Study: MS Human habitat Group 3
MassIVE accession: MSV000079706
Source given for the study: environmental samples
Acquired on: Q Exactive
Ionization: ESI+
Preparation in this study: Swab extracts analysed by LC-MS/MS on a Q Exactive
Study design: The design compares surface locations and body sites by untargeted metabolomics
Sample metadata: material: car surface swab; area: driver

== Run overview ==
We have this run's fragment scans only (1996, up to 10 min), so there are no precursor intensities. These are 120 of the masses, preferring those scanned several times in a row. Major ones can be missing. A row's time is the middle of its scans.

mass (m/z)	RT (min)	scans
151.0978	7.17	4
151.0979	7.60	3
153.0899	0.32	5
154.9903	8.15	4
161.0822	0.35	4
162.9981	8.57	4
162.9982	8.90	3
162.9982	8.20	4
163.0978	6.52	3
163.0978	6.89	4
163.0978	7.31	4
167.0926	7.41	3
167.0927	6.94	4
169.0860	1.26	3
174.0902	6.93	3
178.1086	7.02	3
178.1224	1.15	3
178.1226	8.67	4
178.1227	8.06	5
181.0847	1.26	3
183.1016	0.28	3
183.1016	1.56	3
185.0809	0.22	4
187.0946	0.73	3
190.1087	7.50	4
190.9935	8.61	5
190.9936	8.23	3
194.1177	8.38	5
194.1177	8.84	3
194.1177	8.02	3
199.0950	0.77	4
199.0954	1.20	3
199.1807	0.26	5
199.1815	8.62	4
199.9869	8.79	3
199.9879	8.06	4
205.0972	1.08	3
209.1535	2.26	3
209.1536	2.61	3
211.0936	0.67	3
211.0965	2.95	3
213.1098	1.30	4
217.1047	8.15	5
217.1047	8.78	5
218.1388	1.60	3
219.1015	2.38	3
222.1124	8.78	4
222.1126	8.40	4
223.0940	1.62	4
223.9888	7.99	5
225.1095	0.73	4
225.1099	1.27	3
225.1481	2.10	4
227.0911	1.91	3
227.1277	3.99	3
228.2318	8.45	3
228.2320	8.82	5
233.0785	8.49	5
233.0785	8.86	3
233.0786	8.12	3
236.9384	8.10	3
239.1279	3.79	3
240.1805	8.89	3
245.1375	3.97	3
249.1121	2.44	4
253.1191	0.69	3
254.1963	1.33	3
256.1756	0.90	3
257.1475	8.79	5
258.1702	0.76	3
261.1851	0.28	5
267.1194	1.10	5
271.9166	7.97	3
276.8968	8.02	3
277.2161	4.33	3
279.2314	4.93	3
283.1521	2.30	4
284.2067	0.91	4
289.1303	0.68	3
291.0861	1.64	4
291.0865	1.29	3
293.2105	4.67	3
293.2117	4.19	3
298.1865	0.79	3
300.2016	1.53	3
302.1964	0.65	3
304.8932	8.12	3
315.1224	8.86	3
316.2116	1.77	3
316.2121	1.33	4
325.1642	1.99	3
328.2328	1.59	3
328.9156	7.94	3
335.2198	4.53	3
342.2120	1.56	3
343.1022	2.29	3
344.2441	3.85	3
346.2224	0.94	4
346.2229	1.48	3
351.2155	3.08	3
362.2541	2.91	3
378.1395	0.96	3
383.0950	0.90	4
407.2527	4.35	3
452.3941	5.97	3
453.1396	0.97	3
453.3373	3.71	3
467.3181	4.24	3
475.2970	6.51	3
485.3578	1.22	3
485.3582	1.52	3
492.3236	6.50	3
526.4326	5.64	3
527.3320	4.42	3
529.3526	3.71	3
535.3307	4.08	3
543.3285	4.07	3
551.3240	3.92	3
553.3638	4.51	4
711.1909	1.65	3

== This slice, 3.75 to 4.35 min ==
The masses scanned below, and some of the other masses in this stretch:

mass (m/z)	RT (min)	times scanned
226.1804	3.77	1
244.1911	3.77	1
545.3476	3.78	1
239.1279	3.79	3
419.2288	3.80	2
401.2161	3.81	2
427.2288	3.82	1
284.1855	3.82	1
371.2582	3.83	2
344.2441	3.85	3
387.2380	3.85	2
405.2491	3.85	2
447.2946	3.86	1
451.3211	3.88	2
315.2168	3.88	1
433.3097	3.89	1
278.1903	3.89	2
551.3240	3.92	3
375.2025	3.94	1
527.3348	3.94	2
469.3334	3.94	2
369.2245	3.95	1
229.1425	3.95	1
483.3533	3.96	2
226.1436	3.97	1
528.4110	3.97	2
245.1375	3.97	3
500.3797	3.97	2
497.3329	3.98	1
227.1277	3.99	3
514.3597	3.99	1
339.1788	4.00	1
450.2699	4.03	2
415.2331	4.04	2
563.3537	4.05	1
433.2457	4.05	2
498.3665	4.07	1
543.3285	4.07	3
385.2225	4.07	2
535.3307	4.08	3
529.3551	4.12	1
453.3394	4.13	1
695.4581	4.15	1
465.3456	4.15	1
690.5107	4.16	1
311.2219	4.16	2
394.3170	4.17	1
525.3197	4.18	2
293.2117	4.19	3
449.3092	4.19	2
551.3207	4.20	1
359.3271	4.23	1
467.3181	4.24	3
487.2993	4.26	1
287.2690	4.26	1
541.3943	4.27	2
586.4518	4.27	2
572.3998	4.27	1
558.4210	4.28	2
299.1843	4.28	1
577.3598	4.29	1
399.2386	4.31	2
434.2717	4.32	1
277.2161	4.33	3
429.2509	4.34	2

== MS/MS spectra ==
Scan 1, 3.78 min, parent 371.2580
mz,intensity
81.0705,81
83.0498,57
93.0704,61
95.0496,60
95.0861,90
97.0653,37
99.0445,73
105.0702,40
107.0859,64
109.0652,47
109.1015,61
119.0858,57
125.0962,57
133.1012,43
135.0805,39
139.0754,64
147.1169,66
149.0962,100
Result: Ion formula probably C24H35O3+.
Peak formulas, by exact mass: 81.0705 C6H9+ | 83.0498 C5H7O+ | 93.0704 C7H9+ | 95.0496 C6H7O+ | 95.0861 C7H11+ | 97.0653 C6H9O+ | 99.0445 C5H7O2+ | 105.0702 C8H9+ | 107.0859 C8H11+ | 109.0652 C7H9O+ | 109.1015 C8H13+ | 119.0858 C9H11+ | 135.0805 C9H11O+ | 139.0754 C8H11O2+ | 147.1169 C11H15+ | 149.0962 C10H13O+

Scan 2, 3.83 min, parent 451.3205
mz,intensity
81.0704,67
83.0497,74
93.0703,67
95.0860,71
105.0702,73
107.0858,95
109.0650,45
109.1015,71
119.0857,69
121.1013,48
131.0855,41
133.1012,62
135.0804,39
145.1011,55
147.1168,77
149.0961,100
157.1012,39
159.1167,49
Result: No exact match. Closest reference: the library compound, CC1(C(=O)O)CCC2(C)CCC3(C)C(=C2C1)CC(=O)C1C2(C)CCC(=O)C(C)(C)C2CCC13C ([M+H]+ 469.3312), shifted by -18.0106 (-H2O). Ion formula C30H43O3+. The scaffold is a hypothesis.
Peak formulas, by exact mass: 81.0704 C6H9+ | 83.0497 C5H7O+ | 93.0703 C7H9+ | 95.0860 C7H11+ | 105.0702 C8H9+ | 107.0858 C8H11+ | 109.0650 C7H9O+ | 109.1015 C8H13+ | 119.0857 C9H11+ | 121.1013 C9H13+ | 131.0855 C10H11+ | 135.0804 C9H11O+ | 145.1011 C11H13+ | 147.1168 C11H15+ | 149.0961 C10H13O+ | 157.1012 C12H13+ | 159.1167 C12H15+

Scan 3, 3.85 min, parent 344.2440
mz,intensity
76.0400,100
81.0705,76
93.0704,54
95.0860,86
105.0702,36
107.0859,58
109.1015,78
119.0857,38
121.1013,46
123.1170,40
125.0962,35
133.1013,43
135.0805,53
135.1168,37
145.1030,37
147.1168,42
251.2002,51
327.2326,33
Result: Likely formula C18H33NO5 ([M+H]+, ion C18H34NO5+).
Peak formulas, by exact mass: 76.0400 C2H6NO2+ | 81.0705 C6H9+ | 93.0704 C7H9+ | 95.0860 C7H11+ | 105.0702 C8H9+ | 107.0859 C8H11+ | 109.1015 C8H13+ | 119.0857 C9H11+ | 121.1013 C9H13+ | 123.1170 C9H15+ | 135.0805 C9H11O+ | 135.1168 C10H15+ | 147.1168 C11H15+ | 251.2002 C16H27O2+ (C2H7NO3 lost)
Candidates for C18H33NO5 [M+H]+, with the chance of each: O=C(O)CNC(=O)CCCCCCCCC(=O)CCCCCCO (in silico) 0.09 | 16-(carboxymethylamino)-16-oxohexadecanoic acid, O=C(O)CCCCCCCCCCCCCCC(=O)NCC(=O)O (in silico) 0.03 | other 0.88

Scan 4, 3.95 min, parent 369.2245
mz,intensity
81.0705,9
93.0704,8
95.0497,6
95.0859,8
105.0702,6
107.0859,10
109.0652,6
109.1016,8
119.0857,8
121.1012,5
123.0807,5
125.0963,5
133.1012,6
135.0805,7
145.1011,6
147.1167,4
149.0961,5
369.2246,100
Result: Likely formula C18H34O6 ([M+Na]+, ion C18H34NaO6+). Class: Fatty Acyls. This ion alone may not settle the call.
Peak formulas, by exact mass: 81.0705 C6H9+ | 93.0704 C7H9+ | 95.0497 C6H7O+ | 95.0859 C7H11+ | 105.0702 C8H9+ | 107.0859 C8H11+ | 109.0652 C7H9O+ | 109.1016 C8H13+ | 119.0857 C9H11+ | 121.1012 C9H13+ | 123.0807 C8H11O+ | 135.0805 C9H11O+ | 145.1011 C11H13+ | 147.1167 C11H15+ | 149.0961 C10H13O+ | 369.2246 C18H34NaO6+ (precursor)

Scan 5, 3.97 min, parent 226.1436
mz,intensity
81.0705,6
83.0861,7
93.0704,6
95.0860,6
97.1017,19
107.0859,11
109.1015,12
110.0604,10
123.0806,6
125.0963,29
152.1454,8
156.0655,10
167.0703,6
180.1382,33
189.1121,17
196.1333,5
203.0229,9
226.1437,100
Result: Likely formula C12H19NO3 ([M+H]+, ion C12H20NO3+).
Peak formulas, by exact mass: 81.0705 C6H9+ (C6H11NO3 lost) | 83.0861 C6H11+ (C6H9NO3 lost) | 93.0704 C7H9+ (C5H11NO3 lost) | 95.0860 C7H11+ (C5H9NO3 lost) | 97.1017 C7H13+ (C5H7NO3 lost) | 107.0859 C8H11+ (C4H9NO3 lost) | 109.1015 C8H13+ (C4H7NO3 lost) | 110.0604 C6H8NO+ (C6H12O2 lost) | 123.0806 C8H11O+ (C4H9NO2 lost) | 156.0655 C7H10NO3+ (C5H10 lost) | 167.0703 C9H11O3+ (C3H9N lost) | 180.1382 C11H18NO+ (CH2O2 lost) | 196.1333 C11H18NO2+ (CH2O lost) | 226.1437 C12H20NO3+ (precursor)

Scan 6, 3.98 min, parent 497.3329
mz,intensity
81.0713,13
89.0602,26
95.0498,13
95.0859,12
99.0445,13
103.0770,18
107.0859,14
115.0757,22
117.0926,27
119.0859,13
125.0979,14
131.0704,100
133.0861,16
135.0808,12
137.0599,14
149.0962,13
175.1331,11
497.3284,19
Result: Ion formula C24H49O10+; adduct and structure open. This ion alone may not settle the call.
Peak formulas, by exact mass: 89.0602 C4H9O2+ | 95.0498 C6H7O+ | 95.0859 C7H11+ | 99.0445 C5H7O2+ | 107.0859 C8H11+ | 115.0757 C6H11O2+ | 119.0859 C9H11+ | 131.0704 C6H11O3+ | 135.0808 C9H11O+ | 137.0599 C8H9O2+ | 149.0962 C10H13O+ | 175.1331 C9H19O3+ | 497.3284 C24H49O10+ (precursor)

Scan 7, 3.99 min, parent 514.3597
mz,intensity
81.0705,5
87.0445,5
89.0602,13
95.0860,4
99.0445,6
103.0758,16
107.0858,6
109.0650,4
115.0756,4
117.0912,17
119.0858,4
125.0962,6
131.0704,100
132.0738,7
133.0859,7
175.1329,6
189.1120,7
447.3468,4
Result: Likely formula C24H48O10 ([M+NH4]+, ion C24H52NO10+).
Peak formulas, by exact mass: 81.0705 C6H9+ | 87.0445 C4H7O2+ | 89.0602 C4H9O2+ | 99.0445 C5H7O2+ | 103.0758 C5H11O2+ | 107.0858 C8H11+ | 115.0756 C6H11O2+ | 117.0912 C6H13O2+ | 131.0704 C6H11O3+ | 175.1329 C9H19O3+ | 189.1120 C9H17O4+
Candidates for C24H48O10 [M+NH4]+, with the chance of each: CC(O)COC(C)COC(C)COC(C)COC(C)COC(C)COC(C)COC(C)C(=O)O (in silico) 0.12 | CC(O)COC(C)COC(C)COC(C)C(=O)OC(C)COC(C)COC(C)COC(C)CO 0.07 | CC(O)COC(C)COC(C)COC(C)COC(C)COC(C)COC(C)COCCC(=O)O 0.05 | other 0.76

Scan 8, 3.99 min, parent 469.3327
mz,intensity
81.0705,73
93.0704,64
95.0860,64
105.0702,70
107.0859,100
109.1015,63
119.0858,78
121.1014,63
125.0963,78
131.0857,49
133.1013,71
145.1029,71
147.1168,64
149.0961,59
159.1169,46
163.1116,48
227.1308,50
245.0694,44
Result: C30H44O4, [M+H]+: CC1(C(=O)O)CCC2(C)CCC3(C)C(=C2C1)CC(=O)C1C2(C)CCC(=O)C(C)(C)C2CCC13C or an isomer (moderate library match).
Peak formulas, by exact mass: 81.0705 C6H9+ | 93.0704 C7H9+ | 95.0860 C7H11+ | 105.0702 C8H9+ | 107.0859 C8H11+ | 109.1015 C8H13+ | 119.0858 C9H11+ | 121.1014 C9H13+ | 131.0857 C10H11+ | 147.1168 C11H15+ | 149.0961 C10H13O+ | 159.1169 C12H15+ | 163.1116 C11H15O+

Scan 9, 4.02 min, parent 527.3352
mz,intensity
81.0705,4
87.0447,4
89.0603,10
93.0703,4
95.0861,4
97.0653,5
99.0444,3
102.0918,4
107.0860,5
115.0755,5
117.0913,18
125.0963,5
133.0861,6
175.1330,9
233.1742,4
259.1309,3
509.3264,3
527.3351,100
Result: Ion formula probably C30H48NaO6+.
Peak formulas, by exact mass: 81.0705 C6H9+ | 87.0447 C4H7O2+ | 93.0703 C7H9+ | 95.0861 C7H11+ | 97.0653 C6H9O+ | 99.0444 C5H7O2+ | 107.0860 C8H11+ | 115.0755 C6H11O2+ | 117.0913 C6H13O2+ | 175.1330 C9H19O3+ | 233.1742 C12H25O4+ | 259.1309 C14H20NaO3+ | 509.3264 C30H46NaO5+ (H2O lost) | 527.3351 C30H48NaO6+ (precursor)
Candidates for C30H48O6 [M+Na]+, with the chance of each: C=C1CCC2OC(C)(C)C(=O)CCC2(C)C1CCC1(O)C(C)CCC2OC(C)(C)C(=O)C(O)CC21C 0.15 | other 0.85

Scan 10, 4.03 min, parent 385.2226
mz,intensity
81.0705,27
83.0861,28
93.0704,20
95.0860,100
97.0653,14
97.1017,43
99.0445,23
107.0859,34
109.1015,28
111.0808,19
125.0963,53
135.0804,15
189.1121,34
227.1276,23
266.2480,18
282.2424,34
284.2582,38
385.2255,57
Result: Candidate ion formulas, none certain: C20H33O7+ 0.66. Assuming C20H33O7+: assigned product ions: 227.1276 C12H19O4+, 189.1121 C9H17O4+, 135.0804 C9H11O+, 111.0808 C7H11O+, 109.1015 C8H13+, 107.0859 C8H11+, 99.0445 C5H7O2+, 97.1017 C7H13+, 97.0653 C6H9O+, 95.0860 C7H11+, 93.0704 C7H9+, 83.0861 C6H11+, 81.0705 C6H9+. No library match.

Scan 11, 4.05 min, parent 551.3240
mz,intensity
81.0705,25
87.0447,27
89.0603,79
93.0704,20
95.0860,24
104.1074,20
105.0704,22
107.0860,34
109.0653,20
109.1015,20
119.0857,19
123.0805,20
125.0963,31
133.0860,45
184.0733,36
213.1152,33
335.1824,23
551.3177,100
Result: By mass alone: 119.0857 C9H11+, 109.1015 C8H13+, 109.0653 C7H9O+, 107.0860 C8H11+, 105.0704 C8H9+, 104.1074 C5H14NO+, 95.0860 C7H11+, 93.0704 C7H9+, 89.0603 C4H9O2+, 87.0447 C4H7O2+, 81.0705 C6H9+. No formula scored well. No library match.

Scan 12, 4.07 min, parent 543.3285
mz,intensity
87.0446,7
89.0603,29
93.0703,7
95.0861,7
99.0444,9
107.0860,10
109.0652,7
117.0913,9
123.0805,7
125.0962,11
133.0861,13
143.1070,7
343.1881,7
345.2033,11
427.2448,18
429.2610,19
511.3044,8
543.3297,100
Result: Ion formula probably C30H48NaO7+. This ion alone may not settle the call.
Peak formulas, by exact mass: 87.0446 C4H7O2+ | 93.0703 C7H9+ | 95.0861 C7H11+ | 99.0444 C5H7O2+ | 107.0860 C8H11+ | 109.0652 C7H9O+ | 117.0913 C6H13O2+ | 123.0805 C8H11O+ | 143.1070 C8H15O2+ | 343.1881 C19H28NaO4+ | 345.2033 C19H30NaO4+ (C11H18O3 lost) | 427.2448 C24H36NaO5+ (C6H12O2 lost) | 429.2610 C24H38NaO5+ (C6H10O2 lost) | 511.3044 C29H44NaO6+ (CH4O lost) | 543.3297 C30H48NaO7+ (precursor)

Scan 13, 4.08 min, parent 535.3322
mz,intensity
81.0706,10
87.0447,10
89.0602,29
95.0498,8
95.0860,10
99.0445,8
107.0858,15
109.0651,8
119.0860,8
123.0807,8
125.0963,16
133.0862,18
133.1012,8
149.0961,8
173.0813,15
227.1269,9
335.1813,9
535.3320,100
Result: By mass alone: 123.0807 C8H11O+, 119.0860 C9H11+, 109.0651 C7H9O+, 107.0858 C8H11+, 99.0445 C5H7O2+, 95.0860 C7H11+, 95.0498 C6H7O+, 89.0602 C4H9O2+, 87.0447 C4H7O2+, 81.0706 C6H9+. No formula scored well. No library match.

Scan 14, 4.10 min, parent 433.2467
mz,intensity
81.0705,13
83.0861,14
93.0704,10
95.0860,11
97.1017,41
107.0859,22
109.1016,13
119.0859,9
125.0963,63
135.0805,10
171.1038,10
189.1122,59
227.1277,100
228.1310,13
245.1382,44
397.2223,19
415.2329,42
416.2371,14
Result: By mass alone: 119.0859 C9H11+, 109.1016 C8H13+, 107.0859 C8H11+, 97.1017 C7H13+, 95.0860 C7H11+, 93.0704 C7H9+, 83.0861 C6H11+, 81.0705 C6H9+. No formula scored well. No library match.

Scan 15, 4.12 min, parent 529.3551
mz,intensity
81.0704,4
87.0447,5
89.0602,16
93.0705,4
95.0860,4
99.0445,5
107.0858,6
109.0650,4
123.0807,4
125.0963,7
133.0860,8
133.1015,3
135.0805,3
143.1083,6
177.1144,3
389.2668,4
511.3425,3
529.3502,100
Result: By mass alone: 109.0650 C7H9O+, 107.0858 C8H11+, 99.0445 C5H7O2+, 95.0860 C7H11+, 93.0705 C7H9+, 89.0602 C4H9O2+, 87.0447 C4H7O2+, 81.0704 C6H9+. No formula scored well. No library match.

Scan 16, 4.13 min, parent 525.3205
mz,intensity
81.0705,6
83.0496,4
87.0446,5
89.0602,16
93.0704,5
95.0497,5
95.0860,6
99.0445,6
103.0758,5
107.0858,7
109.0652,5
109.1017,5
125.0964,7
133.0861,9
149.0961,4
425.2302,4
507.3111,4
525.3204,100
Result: Neutral losses: H2O to 507.3111. By mass alone: 109.1017 C8H13+, 109.0652 C7H9O+, 107.0858 C8H11+, 103.0758 C5H11O2+, 99.0445 C5H7O2+, 95.0860 C7H11+, 95.0497 C6H7O+, 93.0704 C7H9+, 89.0602 C4H9O2+, 87.0446 C4H7O2+, 83.0496 C5H7O+, 81.0705 C6H9+. Candidate ion formulas, none certain: C25H50O9P+ 0.23; C24H49N2O8S+ 0.14. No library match. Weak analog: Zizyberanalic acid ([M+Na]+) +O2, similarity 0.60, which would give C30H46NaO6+.

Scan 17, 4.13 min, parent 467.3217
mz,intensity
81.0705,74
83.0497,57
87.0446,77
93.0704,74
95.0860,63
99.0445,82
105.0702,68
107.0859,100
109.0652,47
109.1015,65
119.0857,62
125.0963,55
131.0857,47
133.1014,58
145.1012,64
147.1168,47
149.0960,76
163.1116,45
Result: Candidate ion formulas, none certain: C23H47O9+ 0.81. Top candidate: [M+H]+ of C23H46O9. Assuming C23H47O9+: fragment formulas: 163.1116 C11H15O+, 149.0960 C10H13O+, 147.1168 C11H15+, 145.1012 C11H13+, 131.0857 C10H11+, 119.0857 C9H11+, 109.1015 C8H13+, 109.0652 C7H9O+, 107.0859 C8H11+, 105.0702 C8H9+, 99.0445 C5H7O2+, 95.0860 C7H11+, 93.0704 C7H9+, 87.0446 C4H7O2+, 83.0497 C5H7O+, 81.0705 C6H9+. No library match.

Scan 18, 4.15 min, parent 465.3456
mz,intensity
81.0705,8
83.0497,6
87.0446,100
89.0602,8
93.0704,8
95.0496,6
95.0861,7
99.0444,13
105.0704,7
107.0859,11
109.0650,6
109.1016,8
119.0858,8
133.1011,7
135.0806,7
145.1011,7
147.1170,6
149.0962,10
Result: By mass alone: 147.1170 C11H15+, 145.1011 C11H13+, 119.0858 C9H11+, 109.1016 C8H13+, 109.0650 C7H9O+, 107.0859 C8H11+, 105.0704 C8H9+, 99.0444 C5H7O2+, 95.0861 C7H11+, 95.0496 C6H7O+, 93.0704 C7H9+, 89.0602 C4H9O2+, 87.0446 C4H7O2+, 83.0497 C5H7O+, 81.0705 C6H9+. Candidate ion formulas, none certain: C30H45N2O2+ 0.18; C23H50N2O5P+ 0.09. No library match.

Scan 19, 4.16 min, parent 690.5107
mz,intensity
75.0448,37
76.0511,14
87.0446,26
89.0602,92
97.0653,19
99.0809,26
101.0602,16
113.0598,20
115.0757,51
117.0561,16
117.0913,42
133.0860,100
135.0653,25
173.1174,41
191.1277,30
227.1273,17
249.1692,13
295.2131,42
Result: By mass alone: 117.0913 C6H13O2+, 115.0757 C6H11O2+, 101.0602 C5H9O2+, 99.0809 C6H11O+, 97.0653 C6H9O+, 89.0602 C4H9O2+, 87.0446 C4H7O2+, 75.0448 C3H7O2+. No formula scored well. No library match.

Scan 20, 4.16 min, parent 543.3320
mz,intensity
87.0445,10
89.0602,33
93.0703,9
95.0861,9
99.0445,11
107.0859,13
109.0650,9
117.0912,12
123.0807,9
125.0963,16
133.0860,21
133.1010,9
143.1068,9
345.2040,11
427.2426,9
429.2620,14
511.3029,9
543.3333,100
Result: Ion formula probably C30H48NaO7+. This ion alone may not settle the call.
Peak formulas, by exact mass: 87.0445 C4H7O2+ | 93.0703 C7H9+ | 95.0861 C7H11+ | 99.0445 C5H7O2+ | 107.0859 C8H11+ | 109.0650 C7H9O+ | 117.0912 C6H13O2+ | 123.0807 C8H11O+ | 143.1068 C8H15O2+ | 345.2040 C19H30NaO4+ (C11H18O3 lost) | 511.3029 C29H44NaO6+ (CH4O lost) | 543.3333 C30H48NaO7+ (precursor)

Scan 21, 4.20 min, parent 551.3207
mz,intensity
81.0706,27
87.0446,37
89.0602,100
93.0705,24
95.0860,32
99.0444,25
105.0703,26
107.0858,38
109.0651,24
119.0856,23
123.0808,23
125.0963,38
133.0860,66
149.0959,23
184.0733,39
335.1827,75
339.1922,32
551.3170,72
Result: By mass alone: 123.0808 C8H11O+, 119.0856 C9H11+, 109.0651 C7H9O+, 107.0858 C8H11+, 105.0703 C8H9+, 99.0444 C5H7O2+, 95.0860 C7H11+, 93.0705 C7H9+, 89.0602 C4H9O2+, 87.0446 C4H7O2+, 81.0706 C6H9+. No formula scored well. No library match.

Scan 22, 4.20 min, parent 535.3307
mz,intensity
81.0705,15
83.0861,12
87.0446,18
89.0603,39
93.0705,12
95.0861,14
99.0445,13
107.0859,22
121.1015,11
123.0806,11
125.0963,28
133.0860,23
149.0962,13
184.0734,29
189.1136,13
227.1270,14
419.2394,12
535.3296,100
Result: By mass alone: 121.1015 C9H13+, 107.0859 C8H11+, 99.0445 C5H7O2+, 95.0861 C7H11+, 93.0705 C7H9+, 89.0603 C4H9O2+, 87.0446 C4H7O2+, 83.0861 C6H11+, 81.0705 C6H9+. No formula scored well. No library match.

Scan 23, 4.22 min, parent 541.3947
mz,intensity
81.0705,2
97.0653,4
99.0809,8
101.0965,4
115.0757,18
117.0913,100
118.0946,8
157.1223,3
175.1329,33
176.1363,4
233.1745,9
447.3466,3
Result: Tentatively PPG (9), CC(O)COC(C)COC(C)COC(C)COC(C)COC(C)COC(C)COC(C)COC(C)CO (C27H56O10, [M+H]+).
Peak formulas, by exact mass: 97.0653 C6H9O+ | 99.0809 C6H11O+ | 101.0965 C6H13O+ | 115.0757 C6H11O2+ | 117.0913 C6H13O2+ | 175.1329 C9H19O3+ | 233.1745 C12H25O4+
Candidates for C27H56O10 [M+H]+, with the chance of each: PPG (9), CC(O)COC(C)COC(C)COC(C)COC(C)COC(C)COC(C)COC(C)COC(C)CO 0.67 | other 0.33

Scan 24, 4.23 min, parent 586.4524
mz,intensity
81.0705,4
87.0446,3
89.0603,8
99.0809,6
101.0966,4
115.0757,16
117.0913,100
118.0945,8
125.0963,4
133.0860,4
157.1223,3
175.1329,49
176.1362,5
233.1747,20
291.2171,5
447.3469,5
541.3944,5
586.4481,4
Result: Likely formula C29H60O10 ([M+NH4]+, ion C29H64NO10+). A better scan would help confirm this.
Peak formulas, by exact mass: 81.0705 C6H9+ | 89.0603 C4H9O2+ | 99.0809 C6H11O+ | 115.0757 C6H11O2+ | 117.0913 C6H13O2+ | 175.1329 C9H19O3+ | 233.1747 C12H25O4+ | 291.2171 C15H31O5+ | 541.3944 C27H57O10+ (C2H7N lost) | 586.4481 C29H64NO10+ (precursor)

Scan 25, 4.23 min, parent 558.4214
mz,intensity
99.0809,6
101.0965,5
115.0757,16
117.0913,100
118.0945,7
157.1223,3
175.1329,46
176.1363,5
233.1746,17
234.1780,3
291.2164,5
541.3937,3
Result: Comes out with scan 23, and together they fit one molecule, C27H56O10, as [M+H]+ there and [M+NH4]+ here. Tentatively PPG (9), CC(O)COC(C)COC(C)COC(C)COC(C)COC(C)COC(C)COC(C)COC(C)CO (C27H56O10, [M+NH4]+).
Peak formulas, by exact mass: 99.0809 C6H11O+ | 101.0965 C6H13O+ | 115.0757 C6H11O2+ | 117.0913 C6H13O2+ | 175.1329 C9H19O3+ | 233.1746 C12H25O4+ | 291.2164 C15H31O5+
Candidates for C27H56O10 [M+NH4]+, with the chance of each: PPG (9), CC(O)COC(C)COC(C)COC(C)COC(C)COC(C)COC(C)COC(C)COC(C)CO 0.67 | other 0.33

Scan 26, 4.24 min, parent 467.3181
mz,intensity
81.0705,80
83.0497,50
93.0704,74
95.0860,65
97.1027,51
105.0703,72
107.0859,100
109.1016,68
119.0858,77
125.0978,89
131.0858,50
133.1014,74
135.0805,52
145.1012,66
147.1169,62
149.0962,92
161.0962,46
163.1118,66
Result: By mass alone: 147.1169 C11H15+, 145.1012 C11H13+, 131.0858 C10H11+, 119.0858 C9H11+, 109.1016 C8H13+, 107.0859 C8H11+, 105.0703 C8H9+, 95.0860 C7H11+, 93.0704 C7H9+, 83.0497 C5H7O+, 81.0705 C6H9+. No formula scored well. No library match.

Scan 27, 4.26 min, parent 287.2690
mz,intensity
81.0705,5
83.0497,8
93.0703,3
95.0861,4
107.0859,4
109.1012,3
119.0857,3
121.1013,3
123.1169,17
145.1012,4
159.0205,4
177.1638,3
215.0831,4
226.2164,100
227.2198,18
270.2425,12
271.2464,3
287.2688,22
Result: Likely formula C16H34N2O2 ([M+H]+, ion C16H35N2O2+).
Peak formulas, by exact mass: 81.0705 C6H9+ | 83.0497 C5H7O+ | 95.0861 C7H11+ | 123.1169 C9H15+ | 145.1012 C11H13+ | 226.2164 C14H28NO+ (C2H7NO lost) | 270.2425 C16H32NO2+ (NH3 lost) | 287.2688 C16H35N2O2+ (precursor)
Candidates for C16H34N2O2 [M+H]+, with the chance of each: N-[2-(2-hydroxyethylamino)ethyl]dodecanamide, CCCCCCCCCCCC(=O)NCCNCCO 0.24 | other 0.76

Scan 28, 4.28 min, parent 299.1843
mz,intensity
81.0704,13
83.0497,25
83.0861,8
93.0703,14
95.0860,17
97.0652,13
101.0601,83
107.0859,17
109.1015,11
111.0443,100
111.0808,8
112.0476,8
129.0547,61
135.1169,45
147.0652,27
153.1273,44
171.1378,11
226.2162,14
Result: Ion formula C16H27O5+; adduct and structure open.
Peak formulas, by exact mass: 81.0704 C6H9+ | 83.0497 C5H7O+ | 83.0861 C6H11+ | 93.0703 C7H9+ | 95.0860 C7H11+ | 97.0652 C6H9O+ | 101.0601 C5H9O2+ (C11H18O3 lost) | 107.0859 C8H11+ (C8H16O5 lost) | 109.1015 C8H13+ (C8H14O5 lost) | 111.0443 C6H7O2+ (C10H20O3 lost) | 111.0808 C7H11O+ (C9H16O4 lost) | 129.0547 C6H9O3+ (C10H18O2 lost) | 135.1169 C10H15+ (C6H12O5 lost) | 147.0652 C6H11O4+ (C10H16O lost) | 153.1273 C10H17O+ (C6H10O4 lost) | 171.1378 C10H19O2+ (C6H8O3 lost)

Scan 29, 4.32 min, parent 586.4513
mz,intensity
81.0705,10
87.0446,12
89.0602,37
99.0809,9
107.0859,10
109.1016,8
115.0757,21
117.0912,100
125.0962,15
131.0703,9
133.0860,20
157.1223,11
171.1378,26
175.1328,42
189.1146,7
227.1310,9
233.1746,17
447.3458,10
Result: Likely formula C29H60O10 ([M+NH4]+, ion C29H64NO10+). A better scan would help confirm this.
Peak formulas, by exact mass: 81.0705 C6H9+ | 87.0446 C4H7O2+ | 89.0602 C4H9O2+ | 99.0809 C6H11O+ | 107.0859 C8H11+ | 109.1016 C8H13+ | 115.0757 C6H11O2+ | 117.0912 C6H13O2+ | 131.0703 C6H11O3+ | 157.1223 C9H17O2+ | 171.1378 C10H19O2+ | 175.1328 C9H19O3+ | 233.1746 C12H25O4+

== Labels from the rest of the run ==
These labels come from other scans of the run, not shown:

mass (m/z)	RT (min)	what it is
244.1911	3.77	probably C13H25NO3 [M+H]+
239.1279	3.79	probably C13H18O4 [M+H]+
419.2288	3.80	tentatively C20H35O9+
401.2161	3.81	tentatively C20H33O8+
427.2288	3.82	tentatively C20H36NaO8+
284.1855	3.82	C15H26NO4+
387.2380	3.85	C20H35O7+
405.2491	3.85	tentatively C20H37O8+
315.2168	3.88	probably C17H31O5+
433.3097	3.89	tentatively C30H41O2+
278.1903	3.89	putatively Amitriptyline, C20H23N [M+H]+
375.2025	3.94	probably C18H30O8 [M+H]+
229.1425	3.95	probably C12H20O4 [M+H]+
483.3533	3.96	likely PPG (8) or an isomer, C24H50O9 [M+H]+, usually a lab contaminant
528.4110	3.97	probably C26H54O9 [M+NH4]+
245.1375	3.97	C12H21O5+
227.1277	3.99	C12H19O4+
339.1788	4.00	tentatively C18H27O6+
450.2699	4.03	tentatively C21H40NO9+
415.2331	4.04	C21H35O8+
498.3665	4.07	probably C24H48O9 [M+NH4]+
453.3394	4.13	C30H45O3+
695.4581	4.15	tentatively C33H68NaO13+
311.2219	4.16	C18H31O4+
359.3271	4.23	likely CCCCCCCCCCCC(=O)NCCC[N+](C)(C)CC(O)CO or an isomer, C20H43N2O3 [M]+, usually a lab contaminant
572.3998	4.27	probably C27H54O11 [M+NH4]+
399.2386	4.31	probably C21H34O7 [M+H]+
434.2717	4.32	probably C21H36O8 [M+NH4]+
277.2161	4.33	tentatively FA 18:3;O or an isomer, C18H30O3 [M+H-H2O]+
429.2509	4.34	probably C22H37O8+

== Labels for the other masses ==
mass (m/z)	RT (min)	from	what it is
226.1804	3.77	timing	probably [M+H-H2O]+ of the molecule that gives 244.1911 (C13H25NO3)
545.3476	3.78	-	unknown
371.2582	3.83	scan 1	tentatively C24H35O3+
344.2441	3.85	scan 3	probably C18H33NO5 [M+H]+
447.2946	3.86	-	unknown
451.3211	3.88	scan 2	C30H43O3+
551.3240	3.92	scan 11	unknown
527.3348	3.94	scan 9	tentatively C30H48NaO6+
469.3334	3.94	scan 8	tentatively CC1(C(=O)O)CCC2(C)CCC3(C)C(=C2C1)CC(=O)C1C2(C)CCC(=O)C(C)(C)C2CCC13C or an isomer, C30H44O4 [M+H]+
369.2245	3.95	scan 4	probably C18H34O6 [M+Na]+
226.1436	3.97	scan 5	probably C12H19NO3 [M+H]+
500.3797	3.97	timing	probably [M+NH4]+ of the molecule that gives 483.3533 (likely PPG (8) or an isomer), usually a lab contaminant
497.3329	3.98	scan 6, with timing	probably [M+H]+ of the molecule that gives 514.3597 (C24H48O10)
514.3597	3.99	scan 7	probably C24H48O10 [M+NH4]+
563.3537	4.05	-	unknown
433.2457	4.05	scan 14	unknown
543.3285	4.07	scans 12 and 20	tentatively C30H48NaO7+
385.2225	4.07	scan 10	unknown
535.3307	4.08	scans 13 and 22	unknown
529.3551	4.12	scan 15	unknown
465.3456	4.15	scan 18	unknown
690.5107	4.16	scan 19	unknown
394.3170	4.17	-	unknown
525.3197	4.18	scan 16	unknown
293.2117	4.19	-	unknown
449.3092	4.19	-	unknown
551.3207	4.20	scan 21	unknown
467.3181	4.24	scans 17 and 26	unknown
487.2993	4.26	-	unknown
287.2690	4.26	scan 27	probably C16H34N2O2 [M+H]+
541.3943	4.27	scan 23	tentatively PPG (9), C27H56O10 [M+H]+, usually a lab contaminant
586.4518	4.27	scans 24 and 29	probably C29H60O10 [M+NH4]+
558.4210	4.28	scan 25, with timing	probably [M+NH4]+ of the molecule that gives 541.3943 (tentatively PPG (9)), usually a lab contaminant
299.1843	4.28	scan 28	C16H27O5+
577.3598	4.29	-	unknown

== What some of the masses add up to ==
- At 3.77 min, 2 masses probably come from one molecule, C13H25NO3: 244.1911 [M+H]+ and 226.1804 [M+H-H2O]+.
- At 3.96 min, 2 masses probably come from one molecule, likely PPG (8) or an isomer (C24H50O9), usually a lab contaminant: 483.3533 [M+H]+ and 500.3797 [M+NH4]+.
- At 3.99 min, 2 masses probably come from one molecule, C24H48O10: 514.3597 [M+NH4]+ and 497.3329 [M+H]+.
- At 4.27 min, 2 masses probably come from one molecule, tentatively PPG (9) (C27H56O10), usually a lab contaminant: 541.3943 [M+H]+ and 558.4210 [M+NH4]+.